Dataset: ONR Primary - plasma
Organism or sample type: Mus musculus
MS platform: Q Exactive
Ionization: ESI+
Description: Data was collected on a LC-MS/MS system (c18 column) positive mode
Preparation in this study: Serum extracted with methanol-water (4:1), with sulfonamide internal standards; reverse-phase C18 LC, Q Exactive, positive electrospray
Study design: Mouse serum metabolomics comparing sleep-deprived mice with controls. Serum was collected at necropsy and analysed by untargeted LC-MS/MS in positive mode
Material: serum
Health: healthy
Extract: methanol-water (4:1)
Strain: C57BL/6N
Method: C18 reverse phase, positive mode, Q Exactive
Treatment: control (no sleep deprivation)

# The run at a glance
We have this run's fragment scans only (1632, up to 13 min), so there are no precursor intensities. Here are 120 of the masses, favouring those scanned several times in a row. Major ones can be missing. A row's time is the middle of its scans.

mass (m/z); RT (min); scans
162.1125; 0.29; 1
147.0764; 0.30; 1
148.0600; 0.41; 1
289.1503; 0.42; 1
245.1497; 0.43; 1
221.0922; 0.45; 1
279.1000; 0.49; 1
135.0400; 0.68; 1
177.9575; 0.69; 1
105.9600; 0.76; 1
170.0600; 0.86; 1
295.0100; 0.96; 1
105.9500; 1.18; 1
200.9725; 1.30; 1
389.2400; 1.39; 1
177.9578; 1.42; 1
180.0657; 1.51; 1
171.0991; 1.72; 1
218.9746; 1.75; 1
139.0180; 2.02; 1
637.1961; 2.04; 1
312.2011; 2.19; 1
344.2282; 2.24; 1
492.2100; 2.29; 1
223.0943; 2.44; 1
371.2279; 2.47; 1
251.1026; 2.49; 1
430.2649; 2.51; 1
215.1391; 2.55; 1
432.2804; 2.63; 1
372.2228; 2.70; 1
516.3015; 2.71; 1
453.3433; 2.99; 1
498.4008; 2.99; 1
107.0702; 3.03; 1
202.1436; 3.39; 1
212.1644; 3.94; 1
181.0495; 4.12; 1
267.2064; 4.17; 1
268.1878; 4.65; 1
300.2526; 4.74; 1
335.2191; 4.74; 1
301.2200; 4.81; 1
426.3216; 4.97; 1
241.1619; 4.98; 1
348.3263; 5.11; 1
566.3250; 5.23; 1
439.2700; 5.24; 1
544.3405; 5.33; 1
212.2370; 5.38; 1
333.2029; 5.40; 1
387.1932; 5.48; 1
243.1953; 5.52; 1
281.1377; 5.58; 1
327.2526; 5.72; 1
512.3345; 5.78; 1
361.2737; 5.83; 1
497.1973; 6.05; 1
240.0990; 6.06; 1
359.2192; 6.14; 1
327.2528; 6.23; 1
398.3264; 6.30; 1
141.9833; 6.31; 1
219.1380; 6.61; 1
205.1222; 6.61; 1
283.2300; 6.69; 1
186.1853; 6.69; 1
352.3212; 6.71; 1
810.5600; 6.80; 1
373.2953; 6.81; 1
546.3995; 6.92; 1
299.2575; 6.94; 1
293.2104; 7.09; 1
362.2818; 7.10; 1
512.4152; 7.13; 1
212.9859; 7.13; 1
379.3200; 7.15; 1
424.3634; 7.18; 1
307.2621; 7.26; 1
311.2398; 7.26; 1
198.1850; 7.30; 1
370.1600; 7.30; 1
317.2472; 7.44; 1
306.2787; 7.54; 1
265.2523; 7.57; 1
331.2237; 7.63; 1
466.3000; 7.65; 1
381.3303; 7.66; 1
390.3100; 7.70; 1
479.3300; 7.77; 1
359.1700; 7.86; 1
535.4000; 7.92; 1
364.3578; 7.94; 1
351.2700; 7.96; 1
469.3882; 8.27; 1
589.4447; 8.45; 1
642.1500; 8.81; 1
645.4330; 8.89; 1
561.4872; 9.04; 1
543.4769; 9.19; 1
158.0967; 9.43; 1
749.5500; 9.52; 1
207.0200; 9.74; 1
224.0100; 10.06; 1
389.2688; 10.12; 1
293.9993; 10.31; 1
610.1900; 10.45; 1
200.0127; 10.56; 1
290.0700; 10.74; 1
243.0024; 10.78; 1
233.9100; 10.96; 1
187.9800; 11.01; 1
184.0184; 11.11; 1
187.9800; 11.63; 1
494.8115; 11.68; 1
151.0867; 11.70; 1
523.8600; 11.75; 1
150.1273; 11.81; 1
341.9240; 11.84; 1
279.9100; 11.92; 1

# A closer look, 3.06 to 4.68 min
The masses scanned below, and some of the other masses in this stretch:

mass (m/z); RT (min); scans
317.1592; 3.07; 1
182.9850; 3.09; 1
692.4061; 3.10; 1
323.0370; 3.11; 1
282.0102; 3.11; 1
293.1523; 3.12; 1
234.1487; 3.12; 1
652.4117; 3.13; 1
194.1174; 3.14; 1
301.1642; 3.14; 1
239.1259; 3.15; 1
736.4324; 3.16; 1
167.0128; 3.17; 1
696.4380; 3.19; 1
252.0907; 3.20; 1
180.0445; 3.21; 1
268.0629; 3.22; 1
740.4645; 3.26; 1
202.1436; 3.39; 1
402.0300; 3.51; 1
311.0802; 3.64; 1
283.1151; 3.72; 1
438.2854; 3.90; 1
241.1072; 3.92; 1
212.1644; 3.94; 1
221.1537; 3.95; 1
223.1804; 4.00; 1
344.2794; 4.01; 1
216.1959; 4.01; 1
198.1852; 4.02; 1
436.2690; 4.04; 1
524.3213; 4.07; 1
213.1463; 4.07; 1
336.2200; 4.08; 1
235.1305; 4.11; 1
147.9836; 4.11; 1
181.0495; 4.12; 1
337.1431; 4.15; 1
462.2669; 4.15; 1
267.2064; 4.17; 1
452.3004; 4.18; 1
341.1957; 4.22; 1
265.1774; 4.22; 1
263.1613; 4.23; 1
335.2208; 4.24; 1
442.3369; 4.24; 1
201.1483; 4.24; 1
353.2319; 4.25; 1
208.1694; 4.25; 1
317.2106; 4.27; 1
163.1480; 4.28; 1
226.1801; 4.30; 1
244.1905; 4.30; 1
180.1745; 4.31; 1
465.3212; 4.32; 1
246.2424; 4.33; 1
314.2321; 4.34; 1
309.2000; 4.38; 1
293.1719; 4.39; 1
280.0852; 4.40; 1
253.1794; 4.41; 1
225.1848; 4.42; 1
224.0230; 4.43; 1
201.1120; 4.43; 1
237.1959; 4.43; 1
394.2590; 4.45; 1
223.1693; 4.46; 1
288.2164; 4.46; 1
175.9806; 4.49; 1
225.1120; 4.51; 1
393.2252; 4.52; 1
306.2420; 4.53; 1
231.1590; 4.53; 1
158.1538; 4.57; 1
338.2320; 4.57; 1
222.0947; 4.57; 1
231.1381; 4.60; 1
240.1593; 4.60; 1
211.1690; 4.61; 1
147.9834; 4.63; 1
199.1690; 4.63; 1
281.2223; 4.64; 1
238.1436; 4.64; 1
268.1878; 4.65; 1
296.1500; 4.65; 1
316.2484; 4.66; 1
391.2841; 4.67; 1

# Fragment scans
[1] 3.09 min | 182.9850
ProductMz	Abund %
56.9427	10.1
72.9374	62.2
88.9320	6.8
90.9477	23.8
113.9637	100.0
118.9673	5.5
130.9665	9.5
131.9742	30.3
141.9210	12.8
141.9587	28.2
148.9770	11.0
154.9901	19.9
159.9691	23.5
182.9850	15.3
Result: Reads as inorganic or metal-containing ion. (p = 0.80)

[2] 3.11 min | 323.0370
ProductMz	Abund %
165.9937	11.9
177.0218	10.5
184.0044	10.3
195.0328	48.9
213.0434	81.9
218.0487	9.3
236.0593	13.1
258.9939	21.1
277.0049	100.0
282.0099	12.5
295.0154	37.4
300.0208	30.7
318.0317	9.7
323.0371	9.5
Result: Probably not a sample metabolite as such: calcium adduct ion, CaC12H15N2O4S+. (p = 0.64)

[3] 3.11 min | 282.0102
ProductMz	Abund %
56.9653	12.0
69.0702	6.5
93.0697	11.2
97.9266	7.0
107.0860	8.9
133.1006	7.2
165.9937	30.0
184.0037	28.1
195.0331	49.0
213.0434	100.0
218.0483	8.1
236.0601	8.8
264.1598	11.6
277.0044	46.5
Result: Probably not a sample metabolite as such: calcium adduct ion, CaC10H12NO4S+. (p = 0.63)

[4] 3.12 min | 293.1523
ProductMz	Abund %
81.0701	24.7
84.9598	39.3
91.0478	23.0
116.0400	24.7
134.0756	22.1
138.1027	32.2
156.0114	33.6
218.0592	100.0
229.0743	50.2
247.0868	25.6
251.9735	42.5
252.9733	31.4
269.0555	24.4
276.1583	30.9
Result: Fragments with one fitting formula: 138.1027 C7H12N3+, 81.0701 C6H9+. No confident formula. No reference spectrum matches.

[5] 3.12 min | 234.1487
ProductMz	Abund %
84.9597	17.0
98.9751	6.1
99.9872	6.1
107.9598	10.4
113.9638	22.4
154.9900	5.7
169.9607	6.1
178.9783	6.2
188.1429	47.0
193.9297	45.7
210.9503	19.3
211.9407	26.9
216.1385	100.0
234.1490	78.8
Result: The ion is C14H20NO2+. (p = 0.98).
Peaks: 234.1490 = C14H20NO2+ precursor | 216.1385 = C14H18NO+ (loss of H2O) | 188.1429 = C13H18N+ (loss of CH2O2)

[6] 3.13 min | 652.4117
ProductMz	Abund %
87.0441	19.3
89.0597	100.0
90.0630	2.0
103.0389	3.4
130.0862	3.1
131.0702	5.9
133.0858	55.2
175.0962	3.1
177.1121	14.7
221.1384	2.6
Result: Formula C28H58O15, ion [M+NH4]+. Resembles HO-PEG14-OH (OCCOCCOCCOCCOCCOCCOCCOCCOCCOCCOCCOCCOCCOCCO) but not peak for peak; possibly an isomer.
Peaks: 221.1384 = C10H21O5+ | 177.1121 = C8H17O4+ | 175.0962 = C8H15O4+ | 133.0858 = C6H13O3+ | 131.0702 = C6H11O3+ | 89.0597 = C4H9O2+ | 87.0441 = C4H7O2+

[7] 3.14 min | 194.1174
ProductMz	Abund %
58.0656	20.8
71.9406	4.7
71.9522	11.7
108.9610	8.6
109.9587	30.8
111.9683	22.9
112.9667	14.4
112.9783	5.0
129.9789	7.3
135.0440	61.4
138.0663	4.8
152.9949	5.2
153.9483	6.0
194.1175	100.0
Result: The ion is C11H16NO2+.

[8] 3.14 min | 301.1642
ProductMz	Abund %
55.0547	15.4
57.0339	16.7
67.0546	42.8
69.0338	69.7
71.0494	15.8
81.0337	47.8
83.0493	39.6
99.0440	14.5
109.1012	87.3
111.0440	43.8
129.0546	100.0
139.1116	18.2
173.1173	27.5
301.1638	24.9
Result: The ion is C15H25O6+. (p = 0.97).
Peaks: 301.1638 = C15H25O6+ precursor | 173.1173 = C9H17O3+ | 139.1116 = C9H15O+ | 129.0546 = C6H9O3+ | 111.0440 = C6H7O2+ | 109.1012 = C8H13+ | 99.0440 = C5H7O2+ | 83.0493 = C5H7O+ | 81.0337 = C5H5O+ | 71.0494 = C4H7O+ | 69.0338 = C4H5O+ | 67.0546 = C5H7+ | 57.0339 = C3H5O+ | 55.0547 = C4H7+

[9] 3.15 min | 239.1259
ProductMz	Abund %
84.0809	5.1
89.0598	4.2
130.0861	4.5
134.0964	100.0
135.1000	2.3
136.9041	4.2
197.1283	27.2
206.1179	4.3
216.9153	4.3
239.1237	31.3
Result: Fragments with one fitting formula: 134.0964 C9H12N+, 84.0809 C5H10N+. No confident formula. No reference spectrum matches.

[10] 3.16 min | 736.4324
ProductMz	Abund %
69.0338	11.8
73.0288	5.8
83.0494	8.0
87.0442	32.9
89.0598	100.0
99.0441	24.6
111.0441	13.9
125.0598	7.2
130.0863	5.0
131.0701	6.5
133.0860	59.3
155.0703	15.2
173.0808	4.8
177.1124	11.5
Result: Ion C32H66NO17+, likely [M+NH4]+ of C32H62O17; structure open. (p = 0.88).
Peaks: 177.1124 = C8H17O4+ | 173.0808 = C8H13O4+ | 155.0703 = C8H11O3+ | 133.0860 = C6H13O3+ | 131.0701 = C6H11O3+ | 125.0598 = C7H9O2+ | 111.0441 = C6H7O2+ | 99.0441 = C5H7O2+ | 89.0598 = C4H9O2+ | 87.0442 = C4H7O2+ | 83.0494 = C5H7O+ | 73.0288 = C3H5O2+ | 69.0338 = C4H5O+
Chance of each structure for C32H62O17 [M+NH4]+: OCCOCCOCCOCCOCCOCCOCCOC1COC2C(OCCOCCOCCOCCOCCOCCO)COC12 (in silico) (12%) | none of these (88%)

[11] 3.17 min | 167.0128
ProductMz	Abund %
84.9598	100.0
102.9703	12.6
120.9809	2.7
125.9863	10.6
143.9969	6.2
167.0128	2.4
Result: Reads as inorganic or metal-containing ion. (p = 0.80)

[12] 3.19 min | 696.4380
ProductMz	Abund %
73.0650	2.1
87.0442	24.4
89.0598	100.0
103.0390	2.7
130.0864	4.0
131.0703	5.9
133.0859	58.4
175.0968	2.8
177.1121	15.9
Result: [M+NH4]+ of C30H62O16, probably HO-PEG15-OH, OCCOCCOCCOCCOCCOCCOCCOCCOCCOCCOCCOCCOCCOCCOCCO. (p = 0.89). Class: Organooxygen compounds.
Peaks: 177.1121 = C8H17O4+ (*CCOCCOCCOCCO) | 133.0859 = C6H13O3+ (*CCOCCOCCO) | 131.0703 = C6H11O3+ | 89.0598 = C4H9O2+ (*CCOCCO) | 87.0442 = C4H7O2+
Chance of each structure for C30H62O16 [M+NH4]+: HO-PEG15-OH, OCCOCCOCCOCCOCCOCCOCCOCCOCCOCCOCCOCCOCCOCCOCCO (89%) | none of these (11%)

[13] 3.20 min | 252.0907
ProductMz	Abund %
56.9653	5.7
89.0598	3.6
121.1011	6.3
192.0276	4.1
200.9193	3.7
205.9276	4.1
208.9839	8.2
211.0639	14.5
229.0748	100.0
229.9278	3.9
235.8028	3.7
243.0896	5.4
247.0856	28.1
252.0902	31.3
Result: Reads as metal adduct ion. (p = 0.65)

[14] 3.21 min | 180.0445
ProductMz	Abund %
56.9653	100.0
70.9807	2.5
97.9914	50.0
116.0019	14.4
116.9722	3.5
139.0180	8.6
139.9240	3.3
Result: Probably not a sample metabolite as such: calcium adduct ion, CaC6H10N3O+. (p = 0.94)

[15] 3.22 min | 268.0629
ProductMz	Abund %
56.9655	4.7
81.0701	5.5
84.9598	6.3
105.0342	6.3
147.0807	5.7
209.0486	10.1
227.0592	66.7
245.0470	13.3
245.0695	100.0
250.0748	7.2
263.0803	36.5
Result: Reads as metal adduct ion. (p = 0.59)

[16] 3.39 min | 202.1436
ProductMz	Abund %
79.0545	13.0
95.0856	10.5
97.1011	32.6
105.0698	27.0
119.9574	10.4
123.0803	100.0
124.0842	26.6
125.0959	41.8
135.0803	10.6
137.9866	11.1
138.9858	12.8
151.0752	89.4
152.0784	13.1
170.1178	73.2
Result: The ion is C10H20NO3+. (p = 0.99).
Peaks: 170.1178 = C9H16NO2+ (loss of CH4O) | 135.0803 = C9H11O+ | 125.0959 = C8H13O+ (loss of C2H7NO2) | 123.0803 = C8H11O+ | 105.0698 = C8H9+ | 97.1011 = C7H13+ | 95.0856 = C7H11+ | 79.0545 = C6H7+

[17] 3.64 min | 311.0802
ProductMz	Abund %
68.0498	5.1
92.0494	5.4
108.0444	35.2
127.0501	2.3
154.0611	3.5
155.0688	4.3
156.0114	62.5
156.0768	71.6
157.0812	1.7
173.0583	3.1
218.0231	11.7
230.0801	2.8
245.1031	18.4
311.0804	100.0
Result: Sulfadimethoxine, C12H14N4O4S, [M+H]+, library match (level 2). SMILES COc1cc(NS(=O)(=O)c2ccc(N)cc2)nc(OC)n1 Ambiguous: Sulfadoxine (COc1ncnc(NS(=O)(=O)c2ccc(N)cc2)c1OC) fits too. Belongs to Benzenoids / Benzene and substituted derivatives.
Peaks: 311.0804 = C12H15N4O4S+ precursor | 245.1031 = C12H13N4O2+ (loss of H2O2S) | 218.0231 = C6H8N3O4S+ (loss of C6H7N) | 156.0768 = C6H10N3O2+ | 156.0114 = C6H6NO2S+ | 154.0611 = C6H8N3O2+ | 127.0501 = C5H7N2O2+ | 108.0444 = C6H6NO+ | 92.0494 = C6H6N+

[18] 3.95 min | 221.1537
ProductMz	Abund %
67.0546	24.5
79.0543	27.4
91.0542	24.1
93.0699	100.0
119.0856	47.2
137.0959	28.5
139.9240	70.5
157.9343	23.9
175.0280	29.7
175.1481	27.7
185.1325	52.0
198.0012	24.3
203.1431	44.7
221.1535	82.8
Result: The ion is C14H21O2+. (p = 1.00).
Peaks: 221.1535 = C14H21O2+ precursor | 203.1431 = C14H19O+ (loss of H2O) | 185.1325 = C14H17+ (loss of 2 H2O) | 175.1481 = C13H19+ (loss of CH2O2) | 137.0959 = C9H13O+ (loss of C5H8O) | 119.0856 = C9H11+ | 93.0699 = C7H9+ | 91.0542 = C7H7+ | 79.0543 = C6H7+ | 67.0546 = C5H7+

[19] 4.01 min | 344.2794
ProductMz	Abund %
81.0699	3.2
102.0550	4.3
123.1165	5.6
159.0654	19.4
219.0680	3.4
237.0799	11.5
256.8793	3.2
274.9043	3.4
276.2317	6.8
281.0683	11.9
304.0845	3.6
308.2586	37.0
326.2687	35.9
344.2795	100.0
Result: The ion is C19H38NO4+. (p = 1.00).
Peaks: 344.2795 = C19H38NO4+ precursor | 326.2687 = C19H36NO3+ (loss of H2O) | 308.2586 = C19H34NO2+ (loss of 2 H2O) | 276.2317 = C18H30NO+ | 159.0654 = C7H11O4+ | 123.1165 = C9H15+ | 102.0550 = C4H8NO2+ | 81.0699 = C6H9+

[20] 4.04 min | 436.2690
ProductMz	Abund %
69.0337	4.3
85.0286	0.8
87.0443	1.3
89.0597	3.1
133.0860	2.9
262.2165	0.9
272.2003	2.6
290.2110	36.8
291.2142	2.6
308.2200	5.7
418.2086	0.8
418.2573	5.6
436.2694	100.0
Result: The ion is C24H38NO6+. (p = 0.91).
Peaks: 436.2694 = C24H38NO6+ precursor | 418.2573 = C24H36NO5+ (loss of H2O) | 290.2110 = C18H28NO2+ | 272.2003 = C18H26NO+ | 69.0337 = C4H5O+

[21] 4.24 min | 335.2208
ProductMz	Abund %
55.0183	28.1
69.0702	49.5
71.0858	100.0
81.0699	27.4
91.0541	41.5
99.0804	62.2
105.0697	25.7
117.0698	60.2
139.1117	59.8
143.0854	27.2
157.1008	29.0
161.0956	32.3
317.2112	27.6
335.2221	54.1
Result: The ion is C20H31O4+. (p = 1.00).
Peaks: 335.2221 = C20H31O4+ precursor | 317.2112 = C20H29O3+ (loss of H2O) | 161.0956 = C11H13O+ | 157.1008 = C12H13+ | 143.0854 = C11H11+ | 139.1117 = C9H15O+ | 117.0698 = C9H9+ | 105.0697 = C8H9+ | 99.0804 = C6H11O+ | 91.0541 = C7H7+ | 81.0699 = C6H9+ | 71.0858 = C5H11+ | 69.0702 = C5H9+ | 55.0183 = C3H3O+

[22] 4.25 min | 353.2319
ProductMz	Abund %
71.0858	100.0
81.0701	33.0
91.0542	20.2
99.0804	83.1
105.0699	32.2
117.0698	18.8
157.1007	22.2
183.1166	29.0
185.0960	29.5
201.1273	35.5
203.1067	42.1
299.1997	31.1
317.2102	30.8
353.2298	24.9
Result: The ion is C20H33O5+. (p = 1.00).
Peaks: 353.2298 = C20H33O5+ precursor | 317.2102 = C20H29O3+ (loss of 2 H2O) | 299.1997 = C20H27O2+ (loss of 3 H2O) | 185.0960 = C13H13O+ | 183.1166 = C14H15+ | 157.1007 = C12H13+ | 117.0698 = C9H9+ | 105.0699 = C8H9+ | 99.0804 = C6H11O+ | 91.0542 = C7H7+ | 81.0701 = C6H9+ | 71.0858 = C5H11+

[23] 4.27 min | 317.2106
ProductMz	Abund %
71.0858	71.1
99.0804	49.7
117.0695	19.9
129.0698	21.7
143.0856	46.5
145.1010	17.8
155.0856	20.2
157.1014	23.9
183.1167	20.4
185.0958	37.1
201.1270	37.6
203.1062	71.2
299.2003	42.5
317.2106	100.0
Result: The ion is C20H29O3+. Possibly formed in the source. (p = 1.00).
Peaks: 317.2106 = C20H29O3+ precursor | 299.2003 = C20H27O2+ (loss of H2O) | 203.1062 = C13H15O2+ | 201.1270 = C14H17O+ | 185.0958 = C13H13O+ | 183.1167 = C14H15+ | 157.1014 = C12H13+ | 155.0856 = C12H11+ | 145.1010 = C11H13+ | 143.0856 = C11H11+ | 129.0698 = C10H9+ | 117.0695 = C9H9+ | 99.0804 = C6H11O+ | 71.0858 = C5H11+

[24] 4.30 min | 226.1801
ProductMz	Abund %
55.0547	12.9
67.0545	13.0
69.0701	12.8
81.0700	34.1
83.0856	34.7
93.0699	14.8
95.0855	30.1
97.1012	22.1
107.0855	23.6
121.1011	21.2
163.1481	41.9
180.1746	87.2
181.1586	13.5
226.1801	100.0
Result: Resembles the [M+H-H2O]+ spectrum of FA 13:1;O2 (m/z 227.1642); the precursor differs by +HN -O. Ion formula C13H24NO2+. Reads as O replaced by NH (such as acid to amide). The formula is firmer than the structure.
Peaks: 226.1801 = C13H24NO2+ precursor | 181.1586 = C12H21O+ (loss of CH3NO) | 180.1746 = C12H22N+ (loss of CH2O2) | 163.1481 = C12H19+ (loss of CH5NO2) | 121.1011 = C9H13+ | 107.0855 = C8H11+ | 97.1012 = C7H13+ | 95.0855 = C7H11+ | 93.0699 = C7H9+ | 83.0856 = C6H11+ | 81.0700 = C6H9+ | 69.0701 = C5H9+ | 67.0545 = C5H7+ | 55.0547 = C4H7+

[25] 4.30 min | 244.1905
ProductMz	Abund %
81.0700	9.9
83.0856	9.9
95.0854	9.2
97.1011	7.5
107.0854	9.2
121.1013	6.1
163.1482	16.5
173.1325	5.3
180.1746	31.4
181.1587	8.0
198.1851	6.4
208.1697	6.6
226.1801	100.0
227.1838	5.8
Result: Ion C13H26NO3+, likely [M+H]+ of C13H25NO3; structure open. (p = 0.99). Class: Fatty Acyls.
Peaks: 226.1801 = C13H24NO2+ (loss of H2O) | 208.1697 = C13H22NO+ (loss of 2 H2O) | 198.1851 = C12H24NO+ (loss of CH2O2) | 181.1587 = C12H21O+ (loss of CH5NO2) | 180.1746 = C12H22N+ (loss of CH2O2 + H2O) | 173.1325 = C13H17+ | 163.1482 = C12H19+ | 121.1013 = C9H13+ | 107.0854 = C8H11+ | 97.1011 = C7H13+ | 95.0854 = C7H11+ | 83.0856 = C6H11+ | 81.0700 = C6H9+
Chance of each structure for C13H25NO3 [M+H]+: 13-amino-13-oxotridecanoic acid, NC(=O)CCCCCCCCCCCC(=O)O (in silico) (21%) | none of these (79%)

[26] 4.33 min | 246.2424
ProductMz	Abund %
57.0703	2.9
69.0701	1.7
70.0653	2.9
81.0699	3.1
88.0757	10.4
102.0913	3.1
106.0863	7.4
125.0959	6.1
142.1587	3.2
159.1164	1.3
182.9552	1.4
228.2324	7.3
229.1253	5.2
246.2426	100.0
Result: The ion is C14H32NO2+. (p = 1.00).
Peaks: 246.2426 = C14H32NO2+ precursor | 228.2324 = C14H30NO+ (loss of H2O) | 125.0959 = C8H13O+ | 81.0699 = C6H9+ | 69.0701 = C5H9+ | 57.0703 = C4H9+

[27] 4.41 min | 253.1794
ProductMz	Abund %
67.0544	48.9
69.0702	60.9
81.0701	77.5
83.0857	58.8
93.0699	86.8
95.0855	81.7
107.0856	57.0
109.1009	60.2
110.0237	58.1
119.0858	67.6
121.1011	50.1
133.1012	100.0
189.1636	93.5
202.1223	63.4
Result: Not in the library, but it fragments like FA 18:3;O offset by -42.0470 = -C3H6. Ion C15H25O3+, neutral C15H24O3. Treat the relationship as a lead only.
Peaks: 133.1012 = C10H13+ | 121.1011 = C9H13+ | 119.0858 = C9H11+ | 109.1009 = C8H13+ | 107.0856 = C8H11+ | 95.0855 = C7H11+ | 93.0699 = C7H9+ | 83.0857 = C6H11+ | 81.0701 = C6H9+ | 69.0702 = C5H9+ | 67.0544 = C5H7+

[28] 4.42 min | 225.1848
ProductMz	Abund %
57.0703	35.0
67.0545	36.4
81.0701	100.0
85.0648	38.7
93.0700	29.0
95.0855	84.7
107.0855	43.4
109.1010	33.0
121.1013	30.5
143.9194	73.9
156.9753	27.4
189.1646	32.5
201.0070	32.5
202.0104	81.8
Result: The ion is C14H25O2+. A better scan would help confirm this. (p = 0.98).
Peaks: 189.1646 = C14H21+ (loss of 2 H2O) | 121.1013 = C9H13+ | 109.1010 = C8H13+ | 107.0855 = C8H11+ | 95.0855 = C7H11+ | 93.0700 = C7H9+ | 85.0648 = C5H9O+ | 81.0701 = C6H9+ | 67.0545 = C5H7+ | 57.0703 = C4H9+

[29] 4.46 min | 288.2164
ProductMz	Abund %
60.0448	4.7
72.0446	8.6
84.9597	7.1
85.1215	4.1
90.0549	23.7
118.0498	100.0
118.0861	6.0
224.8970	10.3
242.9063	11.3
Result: Ion formula probably C15H30NO4+. This ion alone may not settle the call. (p = 0.68)

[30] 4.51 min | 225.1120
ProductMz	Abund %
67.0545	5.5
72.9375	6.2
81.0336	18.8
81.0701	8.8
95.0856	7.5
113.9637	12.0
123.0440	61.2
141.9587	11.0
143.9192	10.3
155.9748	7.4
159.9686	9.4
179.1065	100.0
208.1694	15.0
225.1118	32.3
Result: Ion C12H17O4+, likely [M+H]+ of C12H16O4; structure open. (p = 0.97).
Peaks: 225.1118 = C12H17O4+ precursor | 179.1065 = C11H15O2+ (loss of CH2O2) | 123.0440 = C7H7O2+ | 95.0856 = C7H11+ | 81.0701 = C6H9+ | 81.0336 = C5H5O+ | 67.0545 = C5H7+
Chance of each structure for C12H16O4 [M+H]+: Olivetolcarboxylic acid, CCCCCc1cc(O)cc(O)c1C(=O)O (12%) | 2-hydroxy-5-butoxyphenylacetic acid, CCCCOc1ccc(O)c(CC(=O)O)c1 (9%) | none of these (79%)

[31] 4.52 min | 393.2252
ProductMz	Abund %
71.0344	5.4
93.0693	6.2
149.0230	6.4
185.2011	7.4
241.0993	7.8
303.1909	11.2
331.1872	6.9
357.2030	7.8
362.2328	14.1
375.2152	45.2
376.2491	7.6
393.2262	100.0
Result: Ion C20H34NaO6+, likely [M+Na]+ of C20H34O6; structure open. (p = 0.70).
Peaks: 393.2262 = C20H34NaO6+ precursor | 375.2152 = C20H32NaO5+ (loss of H2O) | 331.1872 = C18H28NaO4+ (loss of C2H6O2) | 149.0230 = C8H5O3+ | 93.0693 = C7H9+
Chance of each structure for C20H34O6 [M+Na]+: 6-keto-PGF1a, CCCCCC(O)C=CC1C(O)CC(O)C1CC(=O)CCCCC(=O)O (29%) | grayanotoxin III, CC1(O)CC23CC(O)C4(O)C(CC(O)C4(C)C)C(C)(O)C2CCC1C3O (3%) | none of these (68%)

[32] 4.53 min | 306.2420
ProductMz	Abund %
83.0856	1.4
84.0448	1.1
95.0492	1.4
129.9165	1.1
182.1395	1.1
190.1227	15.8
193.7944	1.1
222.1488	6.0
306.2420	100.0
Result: The ion is C19H32NO2+. (p = 0.98).
Peaks: 306.2420 = C19H32NO2+ precursor | 222.1488 = C13H20NO2+ (loss of C6H12) | 190.1227 = C12H16NO+ | 95.0492 = C6H7O+ | 84.0448 = C4H6NO+ | 83.0856 = C6H11+

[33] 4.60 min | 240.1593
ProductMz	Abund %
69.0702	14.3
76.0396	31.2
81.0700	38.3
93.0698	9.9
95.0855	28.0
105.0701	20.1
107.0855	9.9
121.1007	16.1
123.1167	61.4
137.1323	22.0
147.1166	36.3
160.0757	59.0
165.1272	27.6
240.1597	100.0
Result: Ion C13H22NO3+, likely [M+H]+ of C13H21NO3; structure open. (p = 0.72). Class: Carboxylic acids and derivatives.
Peaks: 240.1597 = C13H22NO3+ precursor | 165.1272 = C11H17O+ (loss of C2H5NO2) | 160.0757 = C10H10NO+ | 147.1166 = C11H15+ (loss of C2H7NO3) | 137.1323 = C10H17+ | 123.1167 = C9H15+ | 121.1007 = C9H13+ | 107.0855 = C8H11+ | 105.0701 = C8H9+ | 95.0855 = C7H11+ | 93.0698 = C7H9+ | 81.0700 = C6H9+ | 76.0396 = C2H6NO2+ | 69.0702 = C5H9+
Chance of each structure for C13H21NO3 [M+H]+: CC(C)=CCCC(C)=CCC(=O)NCC(=O)O (in silico) (10%) | C=C(C)C(CC=C(C)C)CC(=O)NCC(=O)O (in silico) (4%) | none of these (86%)

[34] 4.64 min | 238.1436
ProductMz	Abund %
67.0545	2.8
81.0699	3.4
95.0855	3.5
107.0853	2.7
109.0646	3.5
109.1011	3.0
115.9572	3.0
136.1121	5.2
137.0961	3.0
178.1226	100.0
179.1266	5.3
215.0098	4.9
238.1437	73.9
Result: Ion C13H20NO3+, likely [M+H]+ of C13H19NO3; structure open. (p = 0.84).
Peaks: 238.1437 = C13H20NO3+ precursor | 178.1226 = C11H16NO+ (loss of C2H4O2) | 136.1121 = C9H14N+

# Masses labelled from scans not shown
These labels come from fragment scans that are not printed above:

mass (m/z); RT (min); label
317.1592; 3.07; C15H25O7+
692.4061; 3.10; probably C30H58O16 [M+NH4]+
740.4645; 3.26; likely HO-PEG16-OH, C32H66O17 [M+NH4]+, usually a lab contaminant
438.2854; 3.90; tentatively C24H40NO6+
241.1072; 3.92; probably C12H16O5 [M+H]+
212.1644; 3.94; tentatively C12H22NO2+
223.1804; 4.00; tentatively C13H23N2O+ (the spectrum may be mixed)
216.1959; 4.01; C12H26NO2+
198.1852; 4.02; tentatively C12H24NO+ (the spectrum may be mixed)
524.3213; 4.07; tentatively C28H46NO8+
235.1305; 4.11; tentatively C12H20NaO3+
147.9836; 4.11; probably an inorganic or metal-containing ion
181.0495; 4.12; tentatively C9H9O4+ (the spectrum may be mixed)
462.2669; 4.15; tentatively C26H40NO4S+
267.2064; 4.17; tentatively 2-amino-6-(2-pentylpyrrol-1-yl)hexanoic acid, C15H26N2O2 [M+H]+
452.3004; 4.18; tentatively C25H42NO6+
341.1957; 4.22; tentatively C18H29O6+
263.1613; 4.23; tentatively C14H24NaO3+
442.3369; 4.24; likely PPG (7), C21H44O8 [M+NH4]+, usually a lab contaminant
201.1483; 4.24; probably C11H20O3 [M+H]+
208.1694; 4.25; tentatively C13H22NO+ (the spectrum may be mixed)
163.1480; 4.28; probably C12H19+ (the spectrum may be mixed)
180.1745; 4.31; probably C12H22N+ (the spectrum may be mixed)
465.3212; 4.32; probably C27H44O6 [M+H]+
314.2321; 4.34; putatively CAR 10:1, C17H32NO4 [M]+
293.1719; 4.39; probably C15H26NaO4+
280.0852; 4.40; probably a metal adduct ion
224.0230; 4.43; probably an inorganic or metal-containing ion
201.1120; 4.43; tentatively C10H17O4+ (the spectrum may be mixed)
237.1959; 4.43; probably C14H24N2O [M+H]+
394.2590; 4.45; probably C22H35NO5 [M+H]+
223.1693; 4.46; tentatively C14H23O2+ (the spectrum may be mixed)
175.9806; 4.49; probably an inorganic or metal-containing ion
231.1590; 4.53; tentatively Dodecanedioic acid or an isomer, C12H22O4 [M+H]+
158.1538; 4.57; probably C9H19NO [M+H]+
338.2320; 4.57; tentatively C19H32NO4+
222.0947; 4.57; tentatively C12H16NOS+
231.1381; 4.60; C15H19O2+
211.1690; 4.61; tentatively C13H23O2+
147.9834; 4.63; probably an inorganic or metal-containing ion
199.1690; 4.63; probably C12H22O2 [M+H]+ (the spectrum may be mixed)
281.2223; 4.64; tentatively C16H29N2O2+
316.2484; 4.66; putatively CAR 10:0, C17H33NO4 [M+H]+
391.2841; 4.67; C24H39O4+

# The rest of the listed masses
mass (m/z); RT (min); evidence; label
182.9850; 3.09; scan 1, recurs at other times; probably an inorganic or metal-containing ion (perhaps background, or a peak's tail)
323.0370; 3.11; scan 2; probably a calcium adduct ion
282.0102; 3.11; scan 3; probably a calcium adduct ion
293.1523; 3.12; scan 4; unknown
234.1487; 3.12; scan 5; C14H20NO2+
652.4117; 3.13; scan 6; tentatively HO-PEG14-OH or an isomer, C28H58O15 [M+NH4]+, usually a lab contaminant
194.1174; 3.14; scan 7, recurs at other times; probably C11H16NO2+ (perhaps background, or a peak's tail)
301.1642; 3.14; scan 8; C15H25O6+
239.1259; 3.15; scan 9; unknown
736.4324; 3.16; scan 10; probably C32H62O17 [M+NH4]+
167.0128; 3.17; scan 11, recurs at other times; probably an inorganic or metal-containing ion (perhaps background, or a peak's tail)
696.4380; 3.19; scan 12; likely HO-PEG15-OH, C30H62O16 [M+NH4]+, usually a lab contaminant
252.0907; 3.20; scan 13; probably a metal adduct ion
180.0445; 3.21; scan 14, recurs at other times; probably a calcium adduct ion (perhaps background, or a peak's tail)
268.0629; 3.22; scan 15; probably a metal adduct ion
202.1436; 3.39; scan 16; C10H20NO3+
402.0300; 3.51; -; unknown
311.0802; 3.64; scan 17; putatively Sulfadimethoxine or an isomer, C12H14N4O4S [M+H]+, often an added standard
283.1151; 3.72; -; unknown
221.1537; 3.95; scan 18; C14H21O2+
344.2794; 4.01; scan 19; C19H38NO4+
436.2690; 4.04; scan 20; C24H38NO6+
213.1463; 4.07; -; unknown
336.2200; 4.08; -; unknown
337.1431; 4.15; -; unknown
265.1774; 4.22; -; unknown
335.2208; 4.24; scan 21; C20H31O4+
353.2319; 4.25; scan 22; C20H33O5+
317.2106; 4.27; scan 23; C20H29O3+
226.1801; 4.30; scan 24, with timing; probably [M+H-H2O]+ of the molecule that gives 244.1905 (C13H25NO3)
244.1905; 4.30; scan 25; probably C13H25NO3 [M+H]+
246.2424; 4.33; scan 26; C14H32NO2+
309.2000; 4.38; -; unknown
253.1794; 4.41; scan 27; C15H25O3+
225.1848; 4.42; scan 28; probably C14H25O2+
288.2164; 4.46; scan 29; tentatively C15H30NO4+
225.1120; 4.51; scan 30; probably C12H16O4 [M+H]+
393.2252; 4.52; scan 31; probably C20H34O6 [M+Na]+
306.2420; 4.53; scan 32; C19H32NO2+
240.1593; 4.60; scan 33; probably C13H21NO3 [M+H]+
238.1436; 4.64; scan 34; probably C13H19NO3 [M+H]+
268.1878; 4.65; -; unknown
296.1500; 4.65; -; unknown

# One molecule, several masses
- At 4.30 min, 2 masses probably come from one molecule, C13H25NO3: 244.1905 [M+H]+ and 226.1801 [M+H-H2O]+.